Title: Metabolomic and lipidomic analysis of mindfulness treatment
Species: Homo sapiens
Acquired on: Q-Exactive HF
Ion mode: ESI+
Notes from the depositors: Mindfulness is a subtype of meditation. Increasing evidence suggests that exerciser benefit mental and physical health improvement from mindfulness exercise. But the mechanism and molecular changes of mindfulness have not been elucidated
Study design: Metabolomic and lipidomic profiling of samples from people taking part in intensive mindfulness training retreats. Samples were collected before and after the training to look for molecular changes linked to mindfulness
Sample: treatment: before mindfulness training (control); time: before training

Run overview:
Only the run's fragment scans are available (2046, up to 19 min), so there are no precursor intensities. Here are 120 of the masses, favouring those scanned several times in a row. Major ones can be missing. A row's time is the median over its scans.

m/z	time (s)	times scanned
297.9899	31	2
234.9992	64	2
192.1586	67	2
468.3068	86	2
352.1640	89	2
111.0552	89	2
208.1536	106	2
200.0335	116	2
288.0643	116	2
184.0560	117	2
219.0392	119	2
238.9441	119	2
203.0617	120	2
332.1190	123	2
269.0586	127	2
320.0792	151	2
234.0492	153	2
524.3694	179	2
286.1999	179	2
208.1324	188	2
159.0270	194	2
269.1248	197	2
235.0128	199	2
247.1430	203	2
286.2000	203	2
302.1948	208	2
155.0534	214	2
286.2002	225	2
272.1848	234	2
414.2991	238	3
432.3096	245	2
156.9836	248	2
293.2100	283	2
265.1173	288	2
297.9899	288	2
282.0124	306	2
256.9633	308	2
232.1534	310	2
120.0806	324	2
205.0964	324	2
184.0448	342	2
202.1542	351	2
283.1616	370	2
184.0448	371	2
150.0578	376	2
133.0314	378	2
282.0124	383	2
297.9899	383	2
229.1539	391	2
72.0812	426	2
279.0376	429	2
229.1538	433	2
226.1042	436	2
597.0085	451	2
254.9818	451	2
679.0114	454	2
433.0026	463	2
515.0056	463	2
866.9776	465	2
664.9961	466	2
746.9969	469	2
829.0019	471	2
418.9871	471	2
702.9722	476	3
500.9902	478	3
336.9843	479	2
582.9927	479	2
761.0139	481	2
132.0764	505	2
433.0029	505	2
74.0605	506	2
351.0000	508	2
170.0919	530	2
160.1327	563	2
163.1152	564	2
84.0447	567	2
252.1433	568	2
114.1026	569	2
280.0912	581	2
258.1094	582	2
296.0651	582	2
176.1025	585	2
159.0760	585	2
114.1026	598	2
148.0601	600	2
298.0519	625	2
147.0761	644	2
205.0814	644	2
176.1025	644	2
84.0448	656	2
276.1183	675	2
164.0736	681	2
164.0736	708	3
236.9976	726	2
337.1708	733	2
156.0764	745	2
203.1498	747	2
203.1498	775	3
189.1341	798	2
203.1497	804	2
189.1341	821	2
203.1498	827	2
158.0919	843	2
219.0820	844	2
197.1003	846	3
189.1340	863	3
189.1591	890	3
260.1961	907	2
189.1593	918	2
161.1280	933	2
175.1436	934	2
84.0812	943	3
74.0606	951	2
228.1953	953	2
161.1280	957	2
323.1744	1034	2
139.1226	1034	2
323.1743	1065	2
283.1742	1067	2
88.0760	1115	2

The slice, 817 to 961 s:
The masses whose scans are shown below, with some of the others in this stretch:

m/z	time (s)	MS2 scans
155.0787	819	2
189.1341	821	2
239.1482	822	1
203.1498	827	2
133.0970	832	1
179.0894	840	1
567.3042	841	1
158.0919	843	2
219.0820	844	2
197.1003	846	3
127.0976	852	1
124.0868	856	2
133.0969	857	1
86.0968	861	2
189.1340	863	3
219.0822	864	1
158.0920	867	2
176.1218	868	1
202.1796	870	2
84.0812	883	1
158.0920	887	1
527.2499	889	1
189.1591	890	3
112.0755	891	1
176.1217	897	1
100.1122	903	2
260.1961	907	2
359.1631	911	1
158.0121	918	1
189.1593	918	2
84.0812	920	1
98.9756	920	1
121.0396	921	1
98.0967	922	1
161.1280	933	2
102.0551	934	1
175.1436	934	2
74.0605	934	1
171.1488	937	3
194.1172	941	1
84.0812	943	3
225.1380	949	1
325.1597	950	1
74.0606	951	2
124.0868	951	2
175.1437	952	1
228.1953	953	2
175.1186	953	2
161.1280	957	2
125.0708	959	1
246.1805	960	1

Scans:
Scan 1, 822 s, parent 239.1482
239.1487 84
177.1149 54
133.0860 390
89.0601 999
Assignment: [M+H]+ of C10H22O6; probably pentaethylene glycol, OCCOCCOCCOCCOCCO or a near isomer. Estimated probability 0.81. Likely class: Organooxygen compounds.
Peaks: 89.0601: C4H9O2+ | 133.0860: C6H13O3+ | 239.1487: C10H23O6+ (precursor)
Ranked candidates for C10H22O6 [M+H]+: pentaethylene glycol, OCCOCCOCCOCCOCCO: 0.45 | not listed: 0.55

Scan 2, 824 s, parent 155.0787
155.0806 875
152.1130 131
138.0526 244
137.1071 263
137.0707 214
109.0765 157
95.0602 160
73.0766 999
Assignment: Likely formula C5H12N2O2 ([M+Na]+, ion C5H12N2NaO2+). This scan alone may not settle the call. Estimated probability 0.86.
Peaks: 73.0766: C3H9N2+ | 95.0602: C5H7N2+ | 138.0526: C5H9NNaO2+ | 155.0806: C5H12N2NaO2+ (precursor)
Ranked candidates for C5H12N2O2 [M+Na]+: Ornithine, NCCCC(N)C(=O)O: 0.17 | 3,5-diaminopentanoic acid, NCCC(N)CC(=O)O: 0.10 | not listed: 0.73

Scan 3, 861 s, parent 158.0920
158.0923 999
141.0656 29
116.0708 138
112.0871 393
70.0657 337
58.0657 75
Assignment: Composition C6H12N3O2+; not identified further. Estimated probability 1.00. Likely class: Carboxylic acids and derivatives.
Peaks: 58.0657: C3H8N+ | 70.0657: C4H8N+ | 112.0871: C5H10N3+ | 116.0708: C5H10NO2+ | 141.0656: C6H9N2O2+ | 158.0923: C6H12N3O2+ (precursor)

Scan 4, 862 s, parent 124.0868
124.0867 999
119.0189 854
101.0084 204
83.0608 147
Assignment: Tentative composition C6H10N3+. May be an in-source fragment.

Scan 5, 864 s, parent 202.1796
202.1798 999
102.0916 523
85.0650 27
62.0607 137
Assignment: [M+H]+ of C11H23NO2; a weak lead is 4-Hydroxy-1-(2-hydroxyethyl)-2,2,6,6-tetramethylpiperidine, CC1(C)CC(O)CC(C)(C)N1CCO or something close to it. Estimated probability 0.53. Likely class: Piperidines.
Peaks: 62.0607: C2H8NO+ | 85.0650: C5H9O+ | 102.0916: C5H12NO+ | 202.1798: C11H24NO2+ (precursor)
Ranked candidates for C11H23NO2 [M+H]+: 4-Hydroxy-1-(2-hydroxyethyl)-2,2,6,6-tetramethylpiperidine, CC1(C)CC(O)CC(C)(C)N1CCO: 0.39 | 1-(2-hydroxyethyl)-2,2,5,6-tetramethylpiperidin-4-ol, CC1C(O)CC(C)(C)N(CCO)C1C: 0.04 | 1-(2-hydroxyethyl)-2,2,5,5-tetramethylpiperidin-4-ol, CC1(C)CN(CCO)C(C)(C)CC1O: 0.04 | not listed: 0.53

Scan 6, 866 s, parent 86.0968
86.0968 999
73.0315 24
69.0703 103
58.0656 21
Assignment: Likely formula C5H11N ([M+H]+, ion C5H12N+). Estimated probability 0.73.
Peaks: 58.0656: C3H8N+ | 69.0703: C5H9+ | 86.0968: C5H12N+ (precursor)

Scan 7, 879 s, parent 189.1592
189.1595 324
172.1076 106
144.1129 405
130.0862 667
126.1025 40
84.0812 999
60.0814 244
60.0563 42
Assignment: Composition C9H21N2O2+; not identified further. Estimated probability 1.00. Likely class: Carboxylic acids and derivatives.
Peaks: 60.0814: C3H10N+ | 84.0812: C5H10N+ | 130.0862: C6H12NO2+ | 189.1595: C9H21N2O2+ (precursor)

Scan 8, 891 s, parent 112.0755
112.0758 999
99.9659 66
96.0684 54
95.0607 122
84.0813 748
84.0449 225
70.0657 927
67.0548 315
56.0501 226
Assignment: Likely formula C6H9NO ([M+H]+, ion C6H10NO+). Estimated probability 0.78.
Peaks: 56.0501: C3H6N+ | 67.0548: C5H7+ | 70.0657: C4H8N+ | 84.0449: C4H6NO+ | 84.0813: C5H10N+ | 112.0758: C6H10NO+ (precursor)
Ranked candidates: cycloleucine, NC1(C(=O)O)CCCC1 as [M+H-H2O]+: 0.04 | 2-ethyl-1H-pyrrol-3-ol, CCc1[nH]ccc1O as [M+H]+: 0.03 | 3-ethylfuran-2-amine, CCc1ccoc1N as [M+H]+: 0.03 | not listed: 0.90

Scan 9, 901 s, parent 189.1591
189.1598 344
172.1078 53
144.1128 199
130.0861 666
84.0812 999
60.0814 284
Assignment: Composition C9H21N2O2+; not identified further. Estimated probability 1.00. Likely class: Carboxylic acids and derivatives.
Peaks: 60.0814: C3H10N+ | 84.0812: C5H10N+ | 130.0861: C6H12NO2+ | 189.1598: C9H21N2O2+ (precursor)

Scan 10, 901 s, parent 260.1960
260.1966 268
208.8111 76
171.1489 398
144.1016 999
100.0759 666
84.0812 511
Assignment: Likely formula C12H25N3O3 ([M+H]+, ion C12H26N3O3+). Estimated probability 0.99. Likely class: Carboxylic acids and derivatives.
Peaks: 84.0812: C5H10N+ | 100.0759: C5H10NO+ | 144.1016: C7H14NO2+ | 171.1489: C9H19N2O+ | 260.1966: C12H26N3O3+ (precursor)
Ranked candidates for C12H25N3O3 [M+H]+: CC(=O)NCCCNCCCCNCCC(=O)O (in silico): 0.22 | not listed: 0.78

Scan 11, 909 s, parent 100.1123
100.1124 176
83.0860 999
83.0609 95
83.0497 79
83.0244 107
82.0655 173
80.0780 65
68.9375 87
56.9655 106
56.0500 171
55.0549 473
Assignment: Likely formula C6H13N ([M+H]+, ion C6H14N+). Estimated probability 0.90.
Peaks: 55.0549: C4H7+ | 56.0500: C3H6N+ | 83.0860: C6H11+ | 100.1124: C6H14N+ (precursor)
Ranked candidates for C6H13N [M+H]+: Cyclohexylamine, NC1CCCCC1: 0.23 | 3-methylpent-4-en-2-amine, C=CC(C)C(C)N: 0.04 | not listed: 0.73

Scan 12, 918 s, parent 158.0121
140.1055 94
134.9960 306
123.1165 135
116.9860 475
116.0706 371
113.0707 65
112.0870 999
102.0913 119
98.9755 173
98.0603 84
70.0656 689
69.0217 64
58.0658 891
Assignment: No formula scored well. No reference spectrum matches.

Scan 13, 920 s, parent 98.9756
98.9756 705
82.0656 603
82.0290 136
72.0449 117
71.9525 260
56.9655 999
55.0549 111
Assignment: Neutral losses: C2H2O to 56.9655. No formula scored well. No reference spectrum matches.

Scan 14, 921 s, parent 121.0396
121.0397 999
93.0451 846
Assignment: Composition C6H5N2O+; not identified further. Estimated probability 1.00.
Peaks: 93.0451: C5H5N2+ | 121.0397: C6H5N2O+ (precursor)
Ranked candidates for C6H4N2O [M+H]+: 2-formylpyrrole-1-carbonitrile, N#Cn1cccc1C=O: 0.04 | pyrrolo[1,2-a]imidazol-5-one, O=C1C=Cc2nccn21: 0.04 | 5-formyl-1H-pyrrole-2-carbonitrile, N#Cc1ccc(C=O)[nH]1: 0.04 | not listed: 0.88

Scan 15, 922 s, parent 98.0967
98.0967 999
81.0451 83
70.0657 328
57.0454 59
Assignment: Composition C6H12N+; not identified further. Estimated probability 0.90.
Peaks: 70.0657: C4H8N+ | 98.0967: C6H12N+ (precursor)

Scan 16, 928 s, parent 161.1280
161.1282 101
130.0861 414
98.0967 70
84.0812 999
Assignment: [M+H]+ of N-Methyllysine (C7H16N2O2); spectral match. CNCCCCC(N)C(=O)O. Class: Carboxylic acids and derivatives.
Peaks: 84.0812: C5H10N+ | 98.0967: C6H12N+ | 130.0861: C6H12NO2+ | 161.1282: C7H17N2O2+ (precursor)

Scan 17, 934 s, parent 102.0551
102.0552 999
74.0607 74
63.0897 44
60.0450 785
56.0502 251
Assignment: Composition C4H8NO2+; not identified further. Estimated probability 0.92.
Peaks: 56.0502: C3H6N+ | 60.0450: C2H6NO+ | 74.0607: C3H8NO+ | 102.0552: C4H8NO2+ (precursor)

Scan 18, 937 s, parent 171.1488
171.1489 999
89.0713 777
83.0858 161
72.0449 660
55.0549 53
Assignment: Likely formula C9H18N2O ([M+H]+, ion C9H19N2O+). Estimated probability 0.91.
Peaks: 55.0549: C4H7+ | 72.0449: C3H6NO+ | 83.0858: C6H11+ | 89.0713: C3H9N2O+ | 171.1489: C9H19N2O+ (precursor)
Ranked candidates for C9H18N2O [M+H]+: 3-Cyclohexyl-1,1-dimethylurea, CN(C)C(=O)NC1CCCCC1: 0.28 | not listed: 0.72

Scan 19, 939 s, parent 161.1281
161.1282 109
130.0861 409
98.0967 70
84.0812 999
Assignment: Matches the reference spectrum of N-Methyllysine. Formula C7H16N2O2, ion [M+H]+, structure CNCCCCC(N)C(=O)O. Compound class: Organic acids and derivatives / Carboxylic acids and derivatives.
Peaks: 84.0812: C5H10N+ | 98.0967: C6H12N+ | 130.0861: C6H12NO2+ | 161.1282: C7H17N2O2+ (precursor)

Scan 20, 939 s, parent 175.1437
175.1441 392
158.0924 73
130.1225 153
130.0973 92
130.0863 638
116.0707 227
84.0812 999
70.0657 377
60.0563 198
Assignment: Composition C8H19N2O2+; not identified further. Estimated probability 1.00. Likely class: Carboxylic acids and derivatives.
Peaks: 70.0657: C4H8N+ | 84.0812: C5H10N+ | 116.0707: C5H10NO2+ | 130.0863: C6H12NO2+ | 130.1225: C7H16NO+ | 175.1441: C8H19N2O2+ (precursor)

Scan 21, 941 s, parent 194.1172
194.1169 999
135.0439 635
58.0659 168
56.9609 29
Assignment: Likely formula C11H15NO2 ([M+H]+, ion C11H16NO2+). Estimated probability 0.93.
Peaks: 58.0659: C3H8N+ | 135.0439: C8H7O2+ | 194.1169: C11H16NO2+ (precursor)
Ranked candidates for C11H15NO2 [M+H]+: CNC(C)Cc1cccc(C(=O)O)c1 (in silico): 0.06 | 3-[[ethyl(methyl)amino]methyl]benzoic acid, CCN(C)Cc1cccc(C(=O)O)c1: 0.05 | 1,3-Benzodioxolylbutanamine, CCC(N)Cc1ccc2c(c1)OCO2: 0.05 | not listed: 0.84

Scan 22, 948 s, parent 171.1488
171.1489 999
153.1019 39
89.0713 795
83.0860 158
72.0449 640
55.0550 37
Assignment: Likely formula C9H18N2O ([M+H]+, ion C9H19N2O+). Estimated probability 0.90.
Peaks: 55.0550: C4H7+ | 72.0449: C3H6NO+ | 83.0860: C6H11+ | 89.0713: C3H9N2O+ | 171.1489: C9H19N2O+ (precursor)
Ranked candidates for C9H18N2O [M+H]+: 3-Cyclohexyl-1,1-dimethylurea, CN(C)C(=O)NC1CCCCC1: 0.28 | not listed: 0.72

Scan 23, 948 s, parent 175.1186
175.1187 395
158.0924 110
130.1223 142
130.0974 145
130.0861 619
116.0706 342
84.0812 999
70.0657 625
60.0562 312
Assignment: [M+H]+ of C6H14N4O2: Arginine, NC(N)=NCCCC(N)C(=O)O. Estimated probability 0.92. Likely class: Carboxylic acids and derivatives.
Peaks: 70.0657: C4H8N+ | 84.0812: C5H10N+ | 116.0706: C5H10NO2+ (*CCCC(N)C(=O)O) | 130.0974: C5H12N3O+ | 158.0924: C6H12N3O2+ | 175.1187: C6H15N4O2+ (precursor)
Ranked candidates for C6H14N4O2 [M+H]+: Arginine, NC(N)=NCCCC(N)C(=O)O: 0.92 | not listed: 0.08

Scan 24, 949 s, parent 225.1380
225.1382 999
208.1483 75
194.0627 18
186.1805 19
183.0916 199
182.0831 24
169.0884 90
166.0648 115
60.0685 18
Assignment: Composition C15H17N2+; not identified further. Estimated probability 0.99.
Peaks: 166.0648: C12H8N+ | 169.0884: C12H11N+• | 182.0831: C12H10N2+• | 183.0916: C12H11N2+ | 225.1382: C15H17N2+ (precursor)

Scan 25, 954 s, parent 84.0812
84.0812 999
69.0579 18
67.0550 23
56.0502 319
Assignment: Neutral losses: C2H4 to 56.0502. Small ions: 67.0550 C5H7+, 56.0502 C3H6N+. No formula scored well. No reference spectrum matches.

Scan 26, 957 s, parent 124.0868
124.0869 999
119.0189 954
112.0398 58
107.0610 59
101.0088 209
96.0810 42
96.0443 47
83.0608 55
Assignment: Tentative composition C6H10N3+. The call may need more than this one scan.

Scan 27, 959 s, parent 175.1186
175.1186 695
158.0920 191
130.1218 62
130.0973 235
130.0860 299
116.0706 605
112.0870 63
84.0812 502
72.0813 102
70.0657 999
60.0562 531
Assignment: Neutral formula C6H14N4O2 ([M+H]+); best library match Arginine, SMILES N=C(N)NCCCC(N)C(=O)O. Stereochemistry is not determined. Class: Organic acids and derivatives > Carboxylic acids and derivatives.
Peaks: 70.0657: C4H8N+ | 72.0813: C4H10N+ | 112.0870: C5H10N3+ | 116.0706: C5H10NO2+ (*CCCC(N)C(=O)O) | 130.0973: C5H12N3O+ | 158.0920: C6H12N3O2+ | 175.1186: C6H15N4O2+ (precursor)

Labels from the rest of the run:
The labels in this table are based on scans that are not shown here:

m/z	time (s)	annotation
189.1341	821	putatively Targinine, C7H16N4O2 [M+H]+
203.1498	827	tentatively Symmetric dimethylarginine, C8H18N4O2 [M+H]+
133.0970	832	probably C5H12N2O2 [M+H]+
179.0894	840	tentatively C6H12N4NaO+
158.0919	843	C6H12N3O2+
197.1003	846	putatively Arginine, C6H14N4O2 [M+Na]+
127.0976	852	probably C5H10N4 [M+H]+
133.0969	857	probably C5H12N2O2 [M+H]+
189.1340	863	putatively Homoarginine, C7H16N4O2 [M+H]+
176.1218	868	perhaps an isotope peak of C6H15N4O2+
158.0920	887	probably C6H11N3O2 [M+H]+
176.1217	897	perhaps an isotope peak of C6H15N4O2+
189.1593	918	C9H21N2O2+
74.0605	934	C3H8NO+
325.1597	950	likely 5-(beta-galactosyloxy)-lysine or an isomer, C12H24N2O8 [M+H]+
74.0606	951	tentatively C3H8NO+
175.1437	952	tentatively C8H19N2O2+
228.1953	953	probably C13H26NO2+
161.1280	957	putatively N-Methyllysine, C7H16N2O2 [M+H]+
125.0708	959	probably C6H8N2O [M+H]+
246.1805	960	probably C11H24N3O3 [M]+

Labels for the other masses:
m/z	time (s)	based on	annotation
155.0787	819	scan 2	probably C5H12N2O2 [M+Na]+
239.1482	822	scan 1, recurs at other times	likely pentaethylene glycol or an isomer, C10H22O6 [M+H]+, usually a lab contaminant (perhaps background, or a peak's tail)
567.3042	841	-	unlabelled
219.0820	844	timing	probably [M+2Na-H]+ of the molecule that gives 197.1003 (putatively Arginine)
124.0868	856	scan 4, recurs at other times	tentatively C6H10N3+ (perhaps background, or a peak's tail)
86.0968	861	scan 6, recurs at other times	probably C5H11N [M+H]+ (perhaps background, or a peak's tail)
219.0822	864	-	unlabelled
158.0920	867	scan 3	C6H12N3O2+
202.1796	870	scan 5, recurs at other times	tentatively 4-Hydroxy-1-(2-hydroxyethyl)-2,2,6,6-tetramethylpiperidine or an isomer, C11H23NO2 [M+H]+, usually a lab contaminant (perhaps background, or a peak's tail)
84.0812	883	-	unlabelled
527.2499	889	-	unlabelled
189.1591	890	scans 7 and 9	C9H21N2O2+
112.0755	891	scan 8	probably C6H9NO [M+H]+
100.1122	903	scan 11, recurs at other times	probably C6H13N [M+H]+ (perhaps background, or a peak's tail)
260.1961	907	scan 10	probably C12H25N3O3 [M+H]+
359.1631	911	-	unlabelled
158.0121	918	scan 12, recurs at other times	unlabelled (perhaps background, or a peak's tail)
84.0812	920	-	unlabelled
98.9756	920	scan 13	unlabelled
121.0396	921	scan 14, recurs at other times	C6H5N2O+ (perhaps background, or a peak's tail)
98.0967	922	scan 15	C6H12N+
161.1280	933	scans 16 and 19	putatively N-Methyllysine, C7H16N2O2 [M+H]+
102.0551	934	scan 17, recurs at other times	C4H8NO2+ (perhaps background, or a peak's tail)
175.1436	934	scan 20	C8H19N2O2+
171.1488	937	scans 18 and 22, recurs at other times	probably C9H18N2O [M+H]+ (perhaps background, or a peak's tail)
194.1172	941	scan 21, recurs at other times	probably C11H15NO2 [M+H]+ (perhaps background, or a peak's tail)
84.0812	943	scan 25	unlabelled
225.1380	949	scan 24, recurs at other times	C15H17N2+ (perhaps background, or a peak's tail)
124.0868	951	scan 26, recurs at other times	tentatively C6H10N3+ (perhaps background, or a peak's tail)
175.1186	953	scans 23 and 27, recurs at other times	Arginine, C6H14N4O2 [M+H]+ (perhaps background, or a peak's tail)

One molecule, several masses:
- At 846 s, 2 masses probably come from one molecule, putatively Arginine (C6H14N4O2): 197.1003 [M+Na]+ and 219.0820 [M+2Na-H]+.